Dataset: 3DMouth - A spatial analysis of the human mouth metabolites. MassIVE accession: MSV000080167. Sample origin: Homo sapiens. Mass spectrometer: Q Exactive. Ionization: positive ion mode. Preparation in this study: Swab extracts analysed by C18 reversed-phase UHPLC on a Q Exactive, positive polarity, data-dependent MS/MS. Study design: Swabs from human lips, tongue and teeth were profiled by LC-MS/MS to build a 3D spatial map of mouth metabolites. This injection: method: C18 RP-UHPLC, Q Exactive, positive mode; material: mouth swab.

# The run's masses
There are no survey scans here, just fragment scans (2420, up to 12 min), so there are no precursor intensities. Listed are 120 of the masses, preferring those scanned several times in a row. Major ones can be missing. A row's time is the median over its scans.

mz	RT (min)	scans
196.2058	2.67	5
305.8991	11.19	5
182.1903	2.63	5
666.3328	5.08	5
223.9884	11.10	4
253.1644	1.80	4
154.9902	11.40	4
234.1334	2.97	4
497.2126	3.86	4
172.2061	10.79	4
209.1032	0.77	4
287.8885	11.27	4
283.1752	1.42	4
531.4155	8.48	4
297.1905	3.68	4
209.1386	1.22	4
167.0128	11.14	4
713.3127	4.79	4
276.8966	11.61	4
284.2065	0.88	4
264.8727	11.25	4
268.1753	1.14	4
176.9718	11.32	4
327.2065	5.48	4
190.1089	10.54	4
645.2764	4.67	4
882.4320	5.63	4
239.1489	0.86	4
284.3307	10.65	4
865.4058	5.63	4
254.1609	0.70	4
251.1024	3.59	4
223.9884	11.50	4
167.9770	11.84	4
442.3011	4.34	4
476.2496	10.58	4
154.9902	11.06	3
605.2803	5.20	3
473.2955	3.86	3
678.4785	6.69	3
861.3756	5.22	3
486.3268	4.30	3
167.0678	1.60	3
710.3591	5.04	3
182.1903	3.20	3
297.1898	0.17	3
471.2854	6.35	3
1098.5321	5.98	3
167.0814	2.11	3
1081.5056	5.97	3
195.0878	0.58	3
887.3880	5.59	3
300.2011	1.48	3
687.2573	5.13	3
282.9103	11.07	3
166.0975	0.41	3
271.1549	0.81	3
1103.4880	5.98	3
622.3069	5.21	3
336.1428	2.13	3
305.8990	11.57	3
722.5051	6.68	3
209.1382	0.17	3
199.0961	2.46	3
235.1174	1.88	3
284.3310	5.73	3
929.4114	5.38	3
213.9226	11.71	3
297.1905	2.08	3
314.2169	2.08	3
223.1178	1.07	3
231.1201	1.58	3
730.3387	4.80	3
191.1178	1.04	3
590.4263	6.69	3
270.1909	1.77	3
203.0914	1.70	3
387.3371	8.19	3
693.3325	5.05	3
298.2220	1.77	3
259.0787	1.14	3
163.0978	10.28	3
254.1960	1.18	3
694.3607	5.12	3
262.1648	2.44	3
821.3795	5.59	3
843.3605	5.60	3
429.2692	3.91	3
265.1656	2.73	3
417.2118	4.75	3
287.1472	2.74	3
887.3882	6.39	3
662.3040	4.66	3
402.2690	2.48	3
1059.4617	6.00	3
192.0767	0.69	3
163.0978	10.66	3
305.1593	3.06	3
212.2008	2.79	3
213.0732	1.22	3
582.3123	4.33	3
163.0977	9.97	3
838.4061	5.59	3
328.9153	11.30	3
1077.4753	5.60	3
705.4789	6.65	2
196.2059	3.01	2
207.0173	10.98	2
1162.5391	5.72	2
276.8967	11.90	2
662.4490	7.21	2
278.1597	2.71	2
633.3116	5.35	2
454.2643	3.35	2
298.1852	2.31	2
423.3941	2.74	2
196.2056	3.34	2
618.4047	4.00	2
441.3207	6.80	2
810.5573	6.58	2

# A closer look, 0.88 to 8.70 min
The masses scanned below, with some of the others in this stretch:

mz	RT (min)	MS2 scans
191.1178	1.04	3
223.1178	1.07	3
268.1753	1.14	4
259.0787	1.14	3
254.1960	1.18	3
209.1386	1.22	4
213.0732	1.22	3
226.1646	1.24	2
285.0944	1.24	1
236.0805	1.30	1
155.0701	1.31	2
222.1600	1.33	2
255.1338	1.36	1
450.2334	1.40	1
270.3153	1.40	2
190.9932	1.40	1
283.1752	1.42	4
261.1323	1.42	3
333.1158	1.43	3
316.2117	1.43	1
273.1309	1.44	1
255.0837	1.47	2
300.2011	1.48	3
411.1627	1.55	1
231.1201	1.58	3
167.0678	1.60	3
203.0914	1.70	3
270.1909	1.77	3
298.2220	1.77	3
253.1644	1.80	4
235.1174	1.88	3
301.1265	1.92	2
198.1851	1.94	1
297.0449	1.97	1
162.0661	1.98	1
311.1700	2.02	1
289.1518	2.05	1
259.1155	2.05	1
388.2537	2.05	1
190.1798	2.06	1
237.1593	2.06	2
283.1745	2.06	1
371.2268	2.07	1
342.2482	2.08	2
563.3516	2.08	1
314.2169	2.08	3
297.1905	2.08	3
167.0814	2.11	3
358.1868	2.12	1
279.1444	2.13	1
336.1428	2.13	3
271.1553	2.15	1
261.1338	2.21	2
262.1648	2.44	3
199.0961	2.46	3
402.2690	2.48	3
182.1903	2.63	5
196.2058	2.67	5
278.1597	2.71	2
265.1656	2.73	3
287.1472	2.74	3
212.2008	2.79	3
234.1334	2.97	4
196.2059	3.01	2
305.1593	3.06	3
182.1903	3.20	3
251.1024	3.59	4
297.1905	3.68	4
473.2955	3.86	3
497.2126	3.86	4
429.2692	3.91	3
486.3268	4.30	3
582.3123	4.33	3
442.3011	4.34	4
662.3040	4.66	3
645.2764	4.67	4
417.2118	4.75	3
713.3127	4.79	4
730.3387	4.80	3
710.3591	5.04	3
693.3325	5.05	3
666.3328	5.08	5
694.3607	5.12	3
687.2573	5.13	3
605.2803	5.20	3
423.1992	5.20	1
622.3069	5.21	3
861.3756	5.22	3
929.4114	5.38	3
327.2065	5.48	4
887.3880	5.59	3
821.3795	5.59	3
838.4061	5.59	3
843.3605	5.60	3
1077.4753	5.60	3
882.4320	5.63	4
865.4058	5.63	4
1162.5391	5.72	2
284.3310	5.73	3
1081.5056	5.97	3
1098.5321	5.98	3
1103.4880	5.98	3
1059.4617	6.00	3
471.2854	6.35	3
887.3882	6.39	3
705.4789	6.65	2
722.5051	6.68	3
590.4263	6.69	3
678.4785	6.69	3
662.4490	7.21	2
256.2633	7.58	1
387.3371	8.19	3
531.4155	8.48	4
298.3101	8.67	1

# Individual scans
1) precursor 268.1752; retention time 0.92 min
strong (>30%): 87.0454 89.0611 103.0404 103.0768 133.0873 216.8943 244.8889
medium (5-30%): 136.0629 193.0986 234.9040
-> Ion C11H26NO6+, likely [M+NH4]+ of C11H22O6; structure open.
Assigned peaks:
- m/z 103.0768 C5H11O2+
- m/z 103.0404 C4H7O3+
- m/z 89.0611 C4H9O2+
- m/z 87.0454 C4H7O2+

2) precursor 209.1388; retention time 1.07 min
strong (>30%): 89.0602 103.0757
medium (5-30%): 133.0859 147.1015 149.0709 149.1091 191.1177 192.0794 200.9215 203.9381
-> Likely COCCOCCOCCOCCO (C9H20O5, [M+H]+). Likely class: Organooxygen compounds.
Assigned peaks:
- m/z 147.1015 C7H15O3+ (piece *CCOCCOCCOC)
- m/z 103.0757 C5H11O2+ (piece *CCOCCOC)
- m/z 89.0602 C4H9O2+
Candidates for C9H20O5 [M+H]+, with the chance of each:
- COCCOCCOCCOCCO (0.74)
- not listed (0.26)

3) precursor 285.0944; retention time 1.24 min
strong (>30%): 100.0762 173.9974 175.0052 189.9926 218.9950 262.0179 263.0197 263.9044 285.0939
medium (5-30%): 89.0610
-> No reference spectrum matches. No formula scored well. By mass alone: 89.0610 C4H9O2+. Commonly read as 89.0610 (polyethylene glycol unit), though other structures fit.

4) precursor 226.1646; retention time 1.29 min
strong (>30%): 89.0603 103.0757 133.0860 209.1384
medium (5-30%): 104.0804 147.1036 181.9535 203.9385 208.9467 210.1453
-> This mass peaks at the same time as that of scan 2, and the two masses fit one molecule, C9H20O5, as [M+H]+ there and [M+NH4]+ here. Likely COCCOCCOCCOCCO (C9H20O5, [M+NH4]+). Likely class: Organooxygen compounds.
Assigned peaks:
- m/z 209.1384 C9H21O5+ (loss of NH3)
- m/z 147.1036 C7H15O3+ (piece *CCOCCOCCOC)
- m/z 103.0757 C5H11O2+ (piece *CCOCCOC)
- m/z 89.0603 C4H9O2+
Candidates for C9H20O5 [M+NH4]+, with the chance of each:
- COCCOCCOCCOCCO (0.81)
- not listed (0.19)

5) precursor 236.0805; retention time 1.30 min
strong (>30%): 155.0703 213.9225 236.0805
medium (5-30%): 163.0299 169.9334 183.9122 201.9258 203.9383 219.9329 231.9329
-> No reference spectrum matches. No formula scored well.

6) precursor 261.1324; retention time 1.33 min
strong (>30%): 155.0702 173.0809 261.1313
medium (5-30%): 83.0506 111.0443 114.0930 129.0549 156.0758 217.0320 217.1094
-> Probably not a sample metabolite as such: magnesium adduct ion, MgC12H19N3O2+.

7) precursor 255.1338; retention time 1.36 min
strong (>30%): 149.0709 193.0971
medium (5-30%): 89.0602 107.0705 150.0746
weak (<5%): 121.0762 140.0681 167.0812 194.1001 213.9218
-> [M+H]+ of C12H18N2O4; a weak lead is Cc1ccc(NC(=O)OCCOCCO)cc1N or something close to it. Likely class: Benzene and substituted derivatives.
Assigned peaks:
- m/z 193.0971 C10H13N2O2+ (loss of C2H6O2)
- m/z 167.0812 C8H11N2O2+ (loss of C4H8O2)
- m/z 149.0709 C8H9N2O+
- m/z 121.0762 C7H9N2+
- m/z 107.0705 C4H11O3+
- m/z 89.0602 C4H9O2+
Candidates for C12H18N2O4 [M+H]+, with the chance of each:
- Cc1ccc(NC(=O)OCCOCCO)cc1N (0.39)
- Cc1ccc(N)cc1NC(=O)OCCOCCO (0.21)
- Cc1c(N)cccc1NC(=O)OCCOCCO (0.15)
- not listed (0.25)

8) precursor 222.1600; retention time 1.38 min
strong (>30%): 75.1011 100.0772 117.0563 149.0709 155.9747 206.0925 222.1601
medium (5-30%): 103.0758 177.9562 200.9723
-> Ion C12H20N3O+, likely [M+H]+ of C12H19N3O; structure open.

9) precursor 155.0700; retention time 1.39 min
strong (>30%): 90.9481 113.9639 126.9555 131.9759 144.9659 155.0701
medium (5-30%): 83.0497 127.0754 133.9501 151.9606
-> Tentative composition C8H11O3+. Possibly formed in the source. Much of the strong signal is not assigned to this ion.

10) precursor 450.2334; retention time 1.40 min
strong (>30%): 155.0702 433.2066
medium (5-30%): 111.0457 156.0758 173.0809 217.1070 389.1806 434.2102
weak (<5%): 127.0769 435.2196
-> Likely 1,4,7,14,17,20-hexaoxacyclohexacosane-8,13,21,26-tetrone, O=C1CCCCC(=O)OCCOCCOC(=O)CCCCC(=O)OCCOCCO1 (C20H32O10, [M+NH4]+). Likely class: Carboxylic acids and derivatives.
Assigned peaks:
- m/z 433.2066 C20H33O10+ (loss of NH3)
- m/z 389.1806 C18H29O9+ (loss of C2H7NO)
- m/z 217.1070 C10H17O5+
- m/z 173.0809 C8H13O4+
- m/z 111.0457 C6H7O2+
Candidates for C20H32O10 [M+NH4]+, with the chance of each:
- 1,4,7,14,17,20-hexaoxacyclohexacosane-8,13,21,26-tetrone, O=C1CCCCC(=O)OCCOCCOC(=O)CCCCC(=O)OCCOCCO1 (0.74)
- not listed (0.26)

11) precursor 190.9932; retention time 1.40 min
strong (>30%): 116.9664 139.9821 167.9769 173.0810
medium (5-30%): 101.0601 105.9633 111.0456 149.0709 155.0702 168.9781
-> Reads as inorganic or metal-containing ion.

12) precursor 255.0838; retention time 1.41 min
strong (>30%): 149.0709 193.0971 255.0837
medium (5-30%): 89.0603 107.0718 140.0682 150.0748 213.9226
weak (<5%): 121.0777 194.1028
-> Tentative composition C10H16NaO6+. Another ion of the same compound would help confirm this. Much of the strong signal is not assigned to this ion.

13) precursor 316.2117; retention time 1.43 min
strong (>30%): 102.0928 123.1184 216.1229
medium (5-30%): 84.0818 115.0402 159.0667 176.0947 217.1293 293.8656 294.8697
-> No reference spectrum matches. Tentative formulas, best first: C16H30NO5+ 0.60. If right, neutral C16H29NO5, [M+H]+. Under C16H30NO5+: fragment formulas: 216.1229 C10H18NO4+, 159.0667 C7H11O4+, 123.1184 C9H15+, 115.0402 C5H7O3+, 102.0928 C5H12NO+, 84.0818 C5H10N+.

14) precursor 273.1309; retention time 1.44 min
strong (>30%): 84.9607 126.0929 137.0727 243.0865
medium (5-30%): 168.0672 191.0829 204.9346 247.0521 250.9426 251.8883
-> Tentative composition C11H22NaO6+. Another ion of the same compound would help confirm this.

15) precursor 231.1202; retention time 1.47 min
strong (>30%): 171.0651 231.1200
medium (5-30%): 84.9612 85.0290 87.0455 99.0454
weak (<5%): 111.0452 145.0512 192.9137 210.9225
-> Ion C9H20NaO5+, likely [M+Na]+ of C9H20O5; structure open.
Assigned peaks:
- m/z 231.1200 precursor
- m/z 171.0651 C6H12NaO4+ (loss of C3H8O)
- m/z 99.0454 C5H7O2+
- m/z 87.0455 C4H7O2+
- m/z 85.0290 C4H5O2+
Candidates for C9H20O5 [M+Na]+, with the chance of each:
- COCCOCCOCCOCCO (0.32)
- not listed (0.68)

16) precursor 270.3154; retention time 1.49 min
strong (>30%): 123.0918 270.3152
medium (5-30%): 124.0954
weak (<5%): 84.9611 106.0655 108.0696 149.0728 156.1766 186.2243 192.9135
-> Tentative composition C18H40N+. A better scan would help confirm this. Much of the strong signal is not assigned to this ion.

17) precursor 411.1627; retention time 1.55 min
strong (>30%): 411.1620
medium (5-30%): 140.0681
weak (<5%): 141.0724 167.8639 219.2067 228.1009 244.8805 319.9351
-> Ion formula C18H28NaO9+; adduct and structure open. Another ion of the same compound would help confirm this.

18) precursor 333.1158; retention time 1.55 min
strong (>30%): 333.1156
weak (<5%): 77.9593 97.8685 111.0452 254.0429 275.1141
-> Tentative composition C12H22NaO9+. A better scan would help confirm this.
Assigned peaks:
- m/z 333.1156 precursor
- m/z 111.0452 C6H7O2+
Candidates for C12H22O9 [M+Na]+, with the chance of each:
- CC1OC(OC2C(O)COC(CO)C2O)C(O)C(O)C1O (0.11)
- CC1OC(OC2C(CO)OCC(O)C2O)C(O)C(O)C1O (0.04)
- not listed (0.85)

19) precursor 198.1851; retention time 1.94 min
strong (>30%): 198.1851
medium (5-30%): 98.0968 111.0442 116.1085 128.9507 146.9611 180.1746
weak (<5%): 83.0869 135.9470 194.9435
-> Ion C12H24NO+, likely [M+H]+ of C12H23NO; structure open.
Assigned peaks:
- m/z 198.1851 precursor
- m/z 180.1746 C12H22N+ (loss of H2O)
- m/z 116.1085 C6H14NO+ (loss of C6H10)
- m/z 98.0968 C6H12N+
- m/z 83.0869 C6H11+
Candidates for C12H23NO [M+H]+, with the chance of each:
- 2-(cyclohexylamino)cyclohexan-1-ol, OC1CCCCC1NC1CCCCC1 (0.24)
- not listed (0.76)

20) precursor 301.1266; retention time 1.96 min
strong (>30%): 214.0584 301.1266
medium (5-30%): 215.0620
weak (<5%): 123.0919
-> Ion C13H18N4NaO3+, likely [M+Na]+ of C13H18N4O3; structure open. Another ion of the same compound would help confirm this.
Assigned peaks:
- m/z 301.1266 precursor
- m/z 214.0584 C9H9N3NaO2+ (loss of C4H9NO)

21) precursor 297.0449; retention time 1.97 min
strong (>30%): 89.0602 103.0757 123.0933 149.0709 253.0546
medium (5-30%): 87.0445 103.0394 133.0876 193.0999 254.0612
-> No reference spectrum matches. No formula scored well. Neutral losses: CO2 to 253.0546. By mass alone: 89.0602 C4H9O2+, 87.0445 C4H7O2+. Commonly read as 89.0602 (polyethylene glycol unit), though other structures fit.

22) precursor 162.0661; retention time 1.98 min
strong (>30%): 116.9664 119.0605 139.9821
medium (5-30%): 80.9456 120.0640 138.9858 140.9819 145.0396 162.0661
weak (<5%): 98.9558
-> Ion C8H8N3O+, likely [M+H]+ of C8H7N3O; structure open. Much of the strong signal is not assigned to this ion.

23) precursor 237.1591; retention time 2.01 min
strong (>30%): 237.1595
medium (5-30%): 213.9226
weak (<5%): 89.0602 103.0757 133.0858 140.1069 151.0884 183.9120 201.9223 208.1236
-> Tentative composition C13H21N2O2+. A better scan would help confirm this.
Assigned peaks:
- m/z 237.1595 precursor
- m/z 151.0884 C8H11N2O+ (loss of C5H10O)
- m/z 140.1069 C8H14NO+ (loss of C5H7NO)
- m/z 103.0757 C5H11O2+

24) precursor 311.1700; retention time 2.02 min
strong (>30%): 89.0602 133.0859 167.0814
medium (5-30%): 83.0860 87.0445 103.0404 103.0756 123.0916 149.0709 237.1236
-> Tentative composition C13H27O8+.
Assigned peaks:
- m/z 103.0756 C5H11O2+
- m/z 103.0404 C4H7O3+
- m/z 89.0602 C4H9O2+
- m/z 87.0445 C4H7O2+
- m/z 83.0860 C6H11+

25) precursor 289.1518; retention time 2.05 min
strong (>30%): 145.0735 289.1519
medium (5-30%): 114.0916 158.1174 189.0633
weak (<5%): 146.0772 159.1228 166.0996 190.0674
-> Tentative composition C14H22N2NaO3+.
Assigned peaks:
- m/z 289.1519 precursor
- m/z 189.0633 C8H10N2NaO2+
- m/z 158.1174 C8H16NO2+
- m/z 145.0735 C7H10N2Na+
- m/z 114.0916 C6H12NO+

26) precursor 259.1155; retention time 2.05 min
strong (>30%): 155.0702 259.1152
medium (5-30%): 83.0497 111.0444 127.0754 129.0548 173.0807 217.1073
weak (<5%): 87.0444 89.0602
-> Ion C10H20NaO6+, likely [M+Na]+ of C10H20O6; structure open. Another ion of the same compound would help confirm this.
Assigned peaks:
- m/z 259.1152 precursor
- m/z 129.0548 C6H9O3+
- m/z 127.0754 C7H11O2+
- m/z 111.0444 C6H7O2+
- m/z 89.0602 C4H9O2+
- m/z 83.0497 C5H7O+

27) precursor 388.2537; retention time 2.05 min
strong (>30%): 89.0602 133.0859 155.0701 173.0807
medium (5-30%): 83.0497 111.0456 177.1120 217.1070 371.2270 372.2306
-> Tentatively Octaethylene glycol, OCCOCCOCCOCCOCCOCCOCCOCCO (C16H34O9, [M+NH4]+). Likely class: Organooxygen compounds.
Assigned peaks:
- m/z 371.2270 C16H35O9+ (loss of NH3)
- m/z 177.1120 C8H17O4+
- m/z 173.0807 C8H13O4+
- m/z 111.0456 C6H7O2+
- m/z 89.0602 C4H9O2+
- m/z 83.0497 C5H7O+
Candidates for C16H34O9 [M+NH4]+, with the chance of each:
- Octaethylene glycol, OCCOCCOCCOCCOCCOCCOCCOCCO (0.54)
- not listed (0.46)

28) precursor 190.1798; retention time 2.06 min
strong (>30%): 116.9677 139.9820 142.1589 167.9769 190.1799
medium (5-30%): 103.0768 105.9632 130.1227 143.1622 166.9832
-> Ion C10H24NO2+, likely [M+H]+ of C10H23NO2; structure open.

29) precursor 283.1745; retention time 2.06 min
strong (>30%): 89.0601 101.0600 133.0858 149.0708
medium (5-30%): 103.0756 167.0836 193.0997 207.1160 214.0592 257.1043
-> Tentatively Hexaethylene glycol, OCCOCCOCCOCCOCCOCCO (C12H26O7, [M+H]+).
Assigned peaks:
- m/z 103.0756 C5H11O2+
- m/z 101.0600 C5H9O2+
- m/z 89.0601 C4H9O2+
Candidates for C12H26O7 [M+H]+, with the chance of each:
- Hexaethylene glycol, OCCOCCOCCOCCOCCOCCO (0.63)
- not listed (0.37)

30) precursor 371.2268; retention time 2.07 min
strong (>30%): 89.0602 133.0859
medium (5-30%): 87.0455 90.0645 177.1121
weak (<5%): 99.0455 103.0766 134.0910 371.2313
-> Comes out with scan 27, and the two masses fit one molecule, C16H34O9, as [M+NH4]+ there and [M+H]+ here. Best structure, with high confidence: Octaethylene glycol, OCCOCCOCCOCCOCCOCCOCCOCCO (C16H34O9, [M+H]+). Likely class: Organooxygen compounds.
Assigned peaks:
- m/z 371.2313 precursor
- m/z 177.1121 C8H17O4+ (piece *CCOCCOCCOCCO)
- m/z 103.0766 C5H11O2+
- m/z 99.0455 C5H7O2+
- m/z 89.0602 C4H9O2+ (piece *CCOCCO)
- m/z 87.0455 C4H7O2+
Candidates for C16H34O9 [M+H]+, with the chance of each:
- Octaethylene glycol, OCCOCCOCCOCCOCCOCCOCCOCCO (0.91)
- not listed (0.09)

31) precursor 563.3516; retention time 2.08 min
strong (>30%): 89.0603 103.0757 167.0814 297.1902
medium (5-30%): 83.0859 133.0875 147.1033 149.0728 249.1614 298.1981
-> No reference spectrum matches. No formula scored well. By mass alone: 89.0603 C4H9O2+, 83.0859 C6H11+. Commonly read as 89.0603 (polyethylene glycol unit), though other structures fit.

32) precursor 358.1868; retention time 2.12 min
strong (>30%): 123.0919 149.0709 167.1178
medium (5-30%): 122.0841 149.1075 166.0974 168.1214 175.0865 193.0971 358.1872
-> Ion C18H24N5O3+, likely [M+H]+ of C18H23N5O3; structure open.
Assigned peaks:
- m/z 358.1872 precursor
- m/z 193.0971 C10H13N2O2+
- m/z 175.0865 C10H11N2O+
- m/z 167.1178 C9H15N2O+
- m/z 166.0974 C8H12N3O+
- m/z 149.1075 C9H13N2+
- m/z 149.0709 C8H9N2O+
- m/z 123.0919 C7H11N2+

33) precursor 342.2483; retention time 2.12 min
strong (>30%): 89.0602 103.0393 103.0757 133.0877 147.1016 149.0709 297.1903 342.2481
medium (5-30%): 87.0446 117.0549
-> Ion C15H36NO7+, likely [M+NH4]+ of C15H32O7; structure open. A better scan would help confirm this.
Assigned peaks:
- m/z 342.2481 precursor
- m/z 297.1903 C13H29O7+ (loss of C2H7N)
- m/z 147.1016 C7H15O3+
- m/z 117.0549 C5H9O3+
- m/z 103.0757 C5H11O2+
- m/z 103.0393 C4H7O3+
- m/z 89.0602 C4H9O2+
- m/z 87.0446 C4H7O2+

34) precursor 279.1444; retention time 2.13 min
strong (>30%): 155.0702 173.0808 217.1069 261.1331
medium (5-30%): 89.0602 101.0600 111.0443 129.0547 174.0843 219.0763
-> [M+H]+ of C12H22O7; a weak lead is O=C(CCCCC(=O)OCCOCCO)OCCO or something close to it. Likely class: Fatty Acyls.
Assigned peaks:
- m/z 261.1331 C12H21O6+ (loss of H2O)
- m/z 217.1069 C10H17O5+ (loss of C2H6O2)
- m/z 173.0808 C8H13O4+
- m/z 129.0547 C6H9O3+
- m/z 111.0443 C6H7O2+
- m/z 101.0600 C5H9O2+
- m/z 89.0602 C4H9O2+
Candidates for C12H22O7 [M+H]+, with the chance of each:
- O=C(CCCCC(=O)OCCOCCO)OCCO (0.27)
- 6-[2-[2-(2-hydroxyethoxy)ethoxy]ethoxy]-6-oxohexanoic acid, O=C(O)CCCCC(=O)OCCOCCOCCO (0.03)
- not listed (0.70)

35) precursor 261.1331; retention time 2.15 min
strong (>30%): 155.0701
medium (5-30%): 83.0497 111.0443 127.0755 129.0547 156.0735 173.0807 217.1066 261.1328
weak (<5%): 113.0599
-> Probably not a sample metabolite as such: magnesium adduct ion, MgC12H19N3O2+.

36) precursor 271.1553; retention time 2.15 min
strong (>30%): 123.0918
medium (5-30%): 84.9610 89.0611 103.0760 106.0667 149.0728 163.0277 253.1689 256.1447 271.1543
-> Tentative composition C15H19N4O+.
Assigned peaks:
- m/z 271.1543 precursor
- m/z 149.0728 C8H9N2O+
- m/z 123.0918 C7H11N2+
- m/z 106.0667 C7H8N+
Candidates for C15H18N4O [M+H]+, with the chance of each:
- 1,3-bis(5-amino-2-methylphenyl)urea, Cc1ccc(N)cc1NC(=O)Nc1cc(N)ccc1C (0.23)
- 1,3-bis(3-amino-4-methylphenyl)urea, Cc1ccc(NC(=O)Nc2ccc(C)c(N)c2)cc1N (0.07)
- not listed (0.70)

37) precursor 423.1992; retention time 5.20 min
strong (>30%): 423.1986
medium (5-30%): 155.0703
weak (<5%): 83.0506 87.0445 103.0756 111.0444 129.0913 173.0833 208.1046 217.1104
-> Ion C20H32NaO8+, likely [M+Na]+ of C20H32O8; structure open. Another ion of the same compound would help confirm this.
Assigned peaks:
- m/z 423.1986 precursor
- m/z 173.0833 C8H13O4+
- m/z 129.0913 C7H13O2+
- m/z 111.0444 C6H7O2+
- m/z 103.0756 C5H11O2+
- m/z 87.0445 C4H7O2+
- m/z 83.0506 C5H7O+

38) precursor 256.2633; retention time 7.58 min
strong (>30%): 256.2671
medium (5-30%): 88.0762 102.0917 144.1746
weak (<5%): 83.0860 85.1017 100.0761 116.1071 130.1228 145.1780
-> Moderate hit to Palmitamide, CCCCCCCCCCCCCCCC(N)=O; C16H33NO as [M+H]+. The formula is firmer than the structure. Chain isomers are possible. Belongs to Lipids and lipid-like molecules > Fatty Acyls.
Assigned peaks:
- m/z 256.2671 precursor
- m/z 130.1228 C7H16NO+
- m/z 116.1071 C6H14NO+
- m/z 102.0917 C5H12NO+
- m/z 100.0761 C5H10NO+
- m/z 88.0762 C4H10NO+
- m/z 85.1017 C6H13+
- m/z 83.0860 C6H11+

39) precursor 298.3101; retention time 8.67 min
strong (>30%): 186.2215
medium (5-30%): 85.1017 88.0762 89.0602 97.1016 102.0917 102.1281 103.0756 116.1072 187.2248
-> Ion C19H40NO+, likely [M+H]+ of C19H39NO; structure open.
Assigned peaks:
- m/z 186.2215 C12H28N+
- m/z 116.1072 C6H14NO+
- m/z 102.1281 C6H16N+
- m/z 102.0917 C5H12NO+
- m/z 97.1016 C7H13+
- m/z 88.0762 C4H10NO+
- m/z 85.1017 C6H13+

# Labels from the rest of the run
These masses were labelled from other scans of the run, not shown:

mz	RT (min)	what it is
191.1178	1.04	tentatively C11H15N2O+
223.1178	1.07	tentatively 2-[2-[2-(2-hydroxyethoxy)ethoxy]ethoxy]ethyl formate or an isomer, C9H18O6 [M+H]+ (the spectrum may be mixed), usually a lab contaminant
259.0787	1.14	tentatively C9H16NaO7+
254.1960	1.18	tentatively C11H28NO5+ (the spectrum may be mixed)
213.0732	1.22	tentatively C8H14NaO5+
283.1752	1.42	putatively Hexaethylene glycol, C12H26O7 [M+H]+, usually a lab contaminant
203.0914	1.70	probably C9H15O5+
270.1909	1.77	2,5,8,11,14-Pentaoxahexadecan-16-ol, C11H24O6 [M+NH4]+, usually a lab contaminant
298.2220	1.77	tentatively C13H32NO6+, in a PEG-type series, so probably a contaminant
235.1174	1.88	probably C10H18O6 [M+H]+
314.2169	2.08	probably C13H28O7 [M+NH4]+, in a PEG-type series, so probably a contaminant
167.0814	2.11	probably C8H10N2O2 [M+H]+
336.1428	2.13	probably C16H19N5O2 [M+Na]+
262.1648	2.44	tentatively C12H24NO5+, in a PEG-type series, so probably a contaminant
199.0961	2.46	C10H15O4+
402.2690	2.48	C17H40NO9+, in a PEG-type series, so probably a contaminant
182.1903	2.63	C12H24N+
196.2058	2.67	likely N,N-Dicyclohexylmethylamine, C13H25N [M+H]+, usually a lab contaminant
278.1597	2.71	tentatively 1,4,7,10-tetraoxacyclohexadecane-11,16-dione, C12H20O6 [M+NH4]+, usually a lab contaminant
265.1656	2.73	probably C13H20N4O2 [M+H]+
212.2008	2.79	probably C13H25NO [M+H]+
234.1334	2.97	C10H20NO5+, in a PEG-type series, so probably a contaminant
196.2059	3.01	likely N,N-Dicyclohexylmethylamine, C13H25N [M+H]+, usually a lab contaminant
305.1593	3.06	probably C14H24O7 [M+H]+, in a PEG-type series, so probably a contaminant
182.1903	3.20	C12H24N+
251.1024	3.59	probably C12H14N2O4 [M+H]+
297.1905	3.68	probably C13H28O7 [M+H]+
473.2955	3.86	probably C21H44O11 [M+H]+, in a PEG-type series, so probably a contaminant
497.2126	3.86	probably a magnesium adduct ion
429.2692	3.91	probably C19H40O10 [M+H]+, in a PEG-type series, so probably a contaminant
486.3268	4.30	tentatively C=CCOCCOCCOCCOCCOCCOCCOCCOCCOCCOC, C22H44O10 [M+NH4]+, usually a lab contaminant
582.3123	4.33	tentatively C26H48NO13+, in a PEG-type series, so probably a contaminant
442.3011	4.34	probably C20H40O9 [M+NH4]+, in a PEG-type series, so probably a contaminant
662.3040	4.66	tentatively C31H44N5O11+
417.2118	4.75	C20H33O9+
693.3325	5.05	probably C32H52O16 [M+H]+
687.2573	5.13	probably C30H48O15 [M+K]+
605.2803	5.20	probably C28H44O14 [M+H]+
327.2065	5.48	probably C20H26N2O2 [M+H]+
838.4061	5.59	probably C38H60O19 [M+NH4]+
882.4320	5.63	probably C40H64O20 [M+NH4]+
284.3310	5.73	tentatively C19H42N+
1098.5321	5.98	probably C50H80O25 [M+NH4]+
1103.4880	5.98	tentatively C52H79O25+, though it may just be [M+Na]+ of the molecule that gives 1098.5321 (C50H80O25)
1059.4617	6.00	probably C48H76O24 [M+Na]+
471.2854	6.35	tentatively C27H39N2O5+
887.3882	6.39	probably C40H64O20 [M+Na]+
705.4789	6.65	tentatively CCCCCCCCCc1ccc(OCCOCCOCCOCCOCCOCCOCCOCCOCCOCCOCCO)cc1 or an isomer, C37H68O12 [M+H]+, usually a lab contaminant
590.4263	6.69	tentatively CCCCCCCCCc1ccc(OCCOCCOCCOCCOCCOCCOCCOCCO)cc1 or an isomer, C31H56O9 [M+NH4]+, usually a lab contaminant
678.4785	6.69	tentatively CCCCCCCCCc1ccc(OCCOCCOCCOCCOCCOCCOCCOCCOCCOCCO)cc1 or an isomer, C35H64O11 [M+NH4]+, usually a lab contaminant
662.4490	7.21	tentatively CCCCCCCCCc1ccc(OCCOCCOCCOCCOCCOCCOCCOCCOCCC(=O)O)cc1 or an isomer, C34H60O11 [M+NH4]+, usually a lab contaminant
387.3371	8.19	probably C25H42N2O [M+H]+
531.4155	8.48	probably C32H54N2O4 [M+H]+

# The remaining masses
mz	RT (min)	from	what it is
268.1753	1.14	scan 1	probably C11H22O6 [M+NH4]+
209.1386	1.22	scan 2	likely COCCOCCOCCOCCO, C9H20O5 [M+H]+, usually a lab contaminant
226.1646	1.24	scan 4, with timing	probably [M+NH4]+ of the molecule that gives 209.1386 (likely COCCOCCOCCOCCO), usually a lab contaminant
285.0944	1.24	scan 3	unlabelled
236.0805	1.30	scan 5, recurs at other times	unlabelled (perhaps background, or a peak's tail)
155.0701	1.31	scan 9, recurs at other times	tentatively C8H11O3+ (the spectrum may be mixed) (perhaps background, or a peak's tail)
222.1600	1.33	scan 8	probably C12H19N3O [M+H]+
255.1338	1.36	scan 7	tentatively Cc1ccc(NC(=O)OCCOCCO)cc1N or an isomer, C12H18N2O4 [M+H]+
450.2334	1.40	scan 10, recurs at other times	likely 1,4,7,14,17,20-hexaoxacyclohexacosane-8,13,21,26-tetrone, C20H32O10 [M+NH4]+, usually a lab contaminant (perhaps background, or a peak's tail)
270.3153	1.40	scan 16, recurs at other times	tentatively C18H40N+ (the spectrum may be mixed) (perhaps background, or a peak's tail)
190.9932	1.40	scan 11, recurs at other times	probably an inorganic or metal-containing ion (perhaps background, or a peak's tail)
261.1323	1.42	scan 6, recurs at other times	probably a magnesium adduct ion (perhaps background, or a peak's tail)
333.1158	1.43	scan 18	tentatively C12H22NaO9+
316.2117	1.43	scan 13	unlabelled
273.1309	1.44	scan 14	tentatively C11H22NaO6+
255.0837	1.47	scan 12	tentatively C10H16NaO6+ (the spectrum may be mixed)
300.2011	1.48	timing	probably [M+NH4]+ of the molecule that gives 283.1752 (putatively Hexaethylene glycol), usually a lab contaminant
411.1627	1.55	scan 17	probably C18H28NaO9+
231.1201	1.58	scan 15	probably C9H20O5 [M+Na]+
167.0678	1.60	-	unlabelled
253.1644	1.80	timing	probably [M+H]+ of the molecule that gives 270.1909 (2,5,8,11,14-Pentaoxahexadecan-16-ol), usually a lab contaminant
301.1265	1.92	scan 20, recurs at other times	probably C13H18N4O3 [M+Na]+ (perhaps background, or a peak's tail)
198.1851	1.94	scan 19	probably C12H23NO [M+H]+
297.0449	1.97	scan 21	unlabelled
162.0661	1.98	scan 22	probably C8H7N3O [M+H]+ (the spectrum may be mixed)
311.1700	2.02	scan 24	tentatively C13H27O8+
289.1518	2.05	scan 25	tentatively C14H22N2NaO3+
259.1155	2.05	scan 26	probably C10H20O6 [M+Na]+
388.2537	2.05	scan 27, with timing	probably [M+NH4]+ of the molecule that gives 371.2268 (Octaethylene glycol), usually a lab contaminant
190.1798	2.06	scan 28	probably C10H23NO2 [M+H]+
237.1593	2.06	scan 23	tentatively C13H21N2O2+
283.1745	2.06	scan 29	tentatively Hexaethylene glycol, C12H26O7 [M+H]+, usually a lab contaminant
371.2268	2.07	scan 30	Octaethylene glycol, C16H34O9 [M+H]+, usually a lab contaminant
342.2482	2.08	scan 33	probably C15H32O7 [M+NH4]+, in a PEG-type series, so probably a contaminant
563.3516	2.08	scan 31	unlabelled
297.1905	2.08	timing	probably [M+H]+ of the molecule that gives 314.2169 (C13H28O7), in a PEG-type series, so probably a contaminant
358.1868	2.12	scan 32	probably C18H23N5O3 [M+H]+
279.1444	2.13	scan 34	tentatively O=C(CCCCC(=O)OCCOCCO)OCCO or an isomer, C12H22O7 [M+H]+, usually a lab contaminant
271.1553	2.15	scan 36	tentatively C15H19N4O+
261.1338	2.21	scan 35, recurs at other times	probably a magnesium adduct ion (perhaps background, or a peak's tail)
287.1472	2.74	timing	probably [M+Na]+ of the molecule that gives 265.1656 (C13H20N4O2)
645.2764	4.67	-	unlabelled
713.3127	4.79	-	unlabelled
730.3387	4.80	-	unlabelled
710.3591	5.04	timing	probably [M+NH4]+ of the molecule that gives 693.3325 (C32H52O16)
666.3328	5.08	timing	probably [M+NH4]+ of the molecule that gives 687.2573 (C30H48O15)
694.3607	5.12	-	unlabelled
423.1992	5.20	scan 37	probably C20H32O8 [M+Na]+
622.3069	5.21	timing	probably [M+NH4]+ of the molecule that gives 605.2803 (C28H44O14)
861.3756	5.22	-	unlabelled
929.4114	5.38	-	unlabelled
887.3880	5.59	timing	probably [M+Na]+ of the molecule that gives 882.4320 (C40H64O20)
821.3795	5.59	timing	probably [M+H]+ of the molecule that gives 838.4061 (C38H60O19)
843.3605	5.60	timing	probably [M+Na]+ of the molecule that gives 838.4061 (C38H60O19)
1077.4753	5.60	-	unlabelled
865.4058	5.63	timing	probably [M+H]+ of the molecule that gives 882.4320 (C40H64O20)
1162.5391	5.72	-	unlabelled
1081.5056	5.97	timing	probably [M+H]+ of the molecule that gives 1098.5321 (C50H80O25)
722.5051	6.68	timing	probably [M+NH4]+ of the molecule that gives 705.4789 (C37H68O12), usually a lab contaminant
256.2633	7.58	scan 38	tentatively Palmitamide or an isomer, C16H33NO [M+H]+, usually a lab contaminant
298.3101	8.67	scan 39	probably C19H39NO [M+H]+

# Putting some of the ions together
- At 1.22 min, 2 masses probably come from one molecule, likely COCCOCCOCCOCCO (C9H20O5), usually a lab contaminant: 209.1386 [M+H]+ and 226.1646 [M+NH4]+.
- At 1.42 min, 2 masses probably come from one molecule, putatively Hexaethylene glycol (C12H26O7), usually a lab contaminant: 283.1752 [M+H]+ and 300.2011 [M+NH4]+.
- At 1.77 min, 2 masses probably come from one molecule, 2,5,8,11,14-Pentaoxahexadecan-16-ol (C11H24O6), usually a lab contaminant: 270.1909 [M+NH4]+ and 253.1644 [M+H]+.
- At 2.07 min, 2 masses probably come from one molecule, Octaethylene glycol (C16H34O9), usually a lab contaminant: 371.2268 [M+H]+ and 388.2537 [M+NH4]+.
- At 2.08 min, 2 masses probably come from one molecule, C13H28O7, in a PEG-type series, so probably a contaminant: 314.2169 [M+NH4]+ and 297.1905 [M+H]+.
- At 2.73 min, 2 masses probably come from one molecule, C13H20N4O2: 265.1656 [M+H]+ and 287.1472 [M+Na]+.
- At 5.05 min, 2 masses probably come from one molecule, C32H52O16: 693.3325 [M+H]+ and 710.3591 [M+NH4]+.
- At 5.13 min, 2 masses probably come from one molecule, C30H48O15: 687.2573 [M+K]+ and 666.3328 [M+NH4]+.
- At 5.20 min, 2 masses probably come from one molecule, C28H44O14: 605.2803 [M+H]+ and 622.3069 [M+NH4]+.
- At 5.59 min, 3 masses probably come from one molecule, C38H60O19: 838.4061 [M+NH4]+, 821.3795 [M+H]+ and 843.3605 [M+Na]+.
- At 5.63 min, 3 masses probably come from one molecule, C40H64O20: 882.4320 [M+NH4]+, 865.4058 [M+H]+ and 887.3880 [M+Na]+.
- At 5.98 min, 2 masses probably come from one molecule, C50H80O25: 1098.5321 [M+NH4]+ and 1081.5056 [M+H]+.
- At 6.65 min, 2 masses probably come from one molecule, tentatively CCCCCCCCCc1ccc(OCCOCCOCCOCCOCCOCCOCCOCCOCCOCCOCCO)cc1 or an isomer (C37H68O12), usually a lab contaminant: 705.4789 [M+H]+ and 722.5051 [M+NH4]+.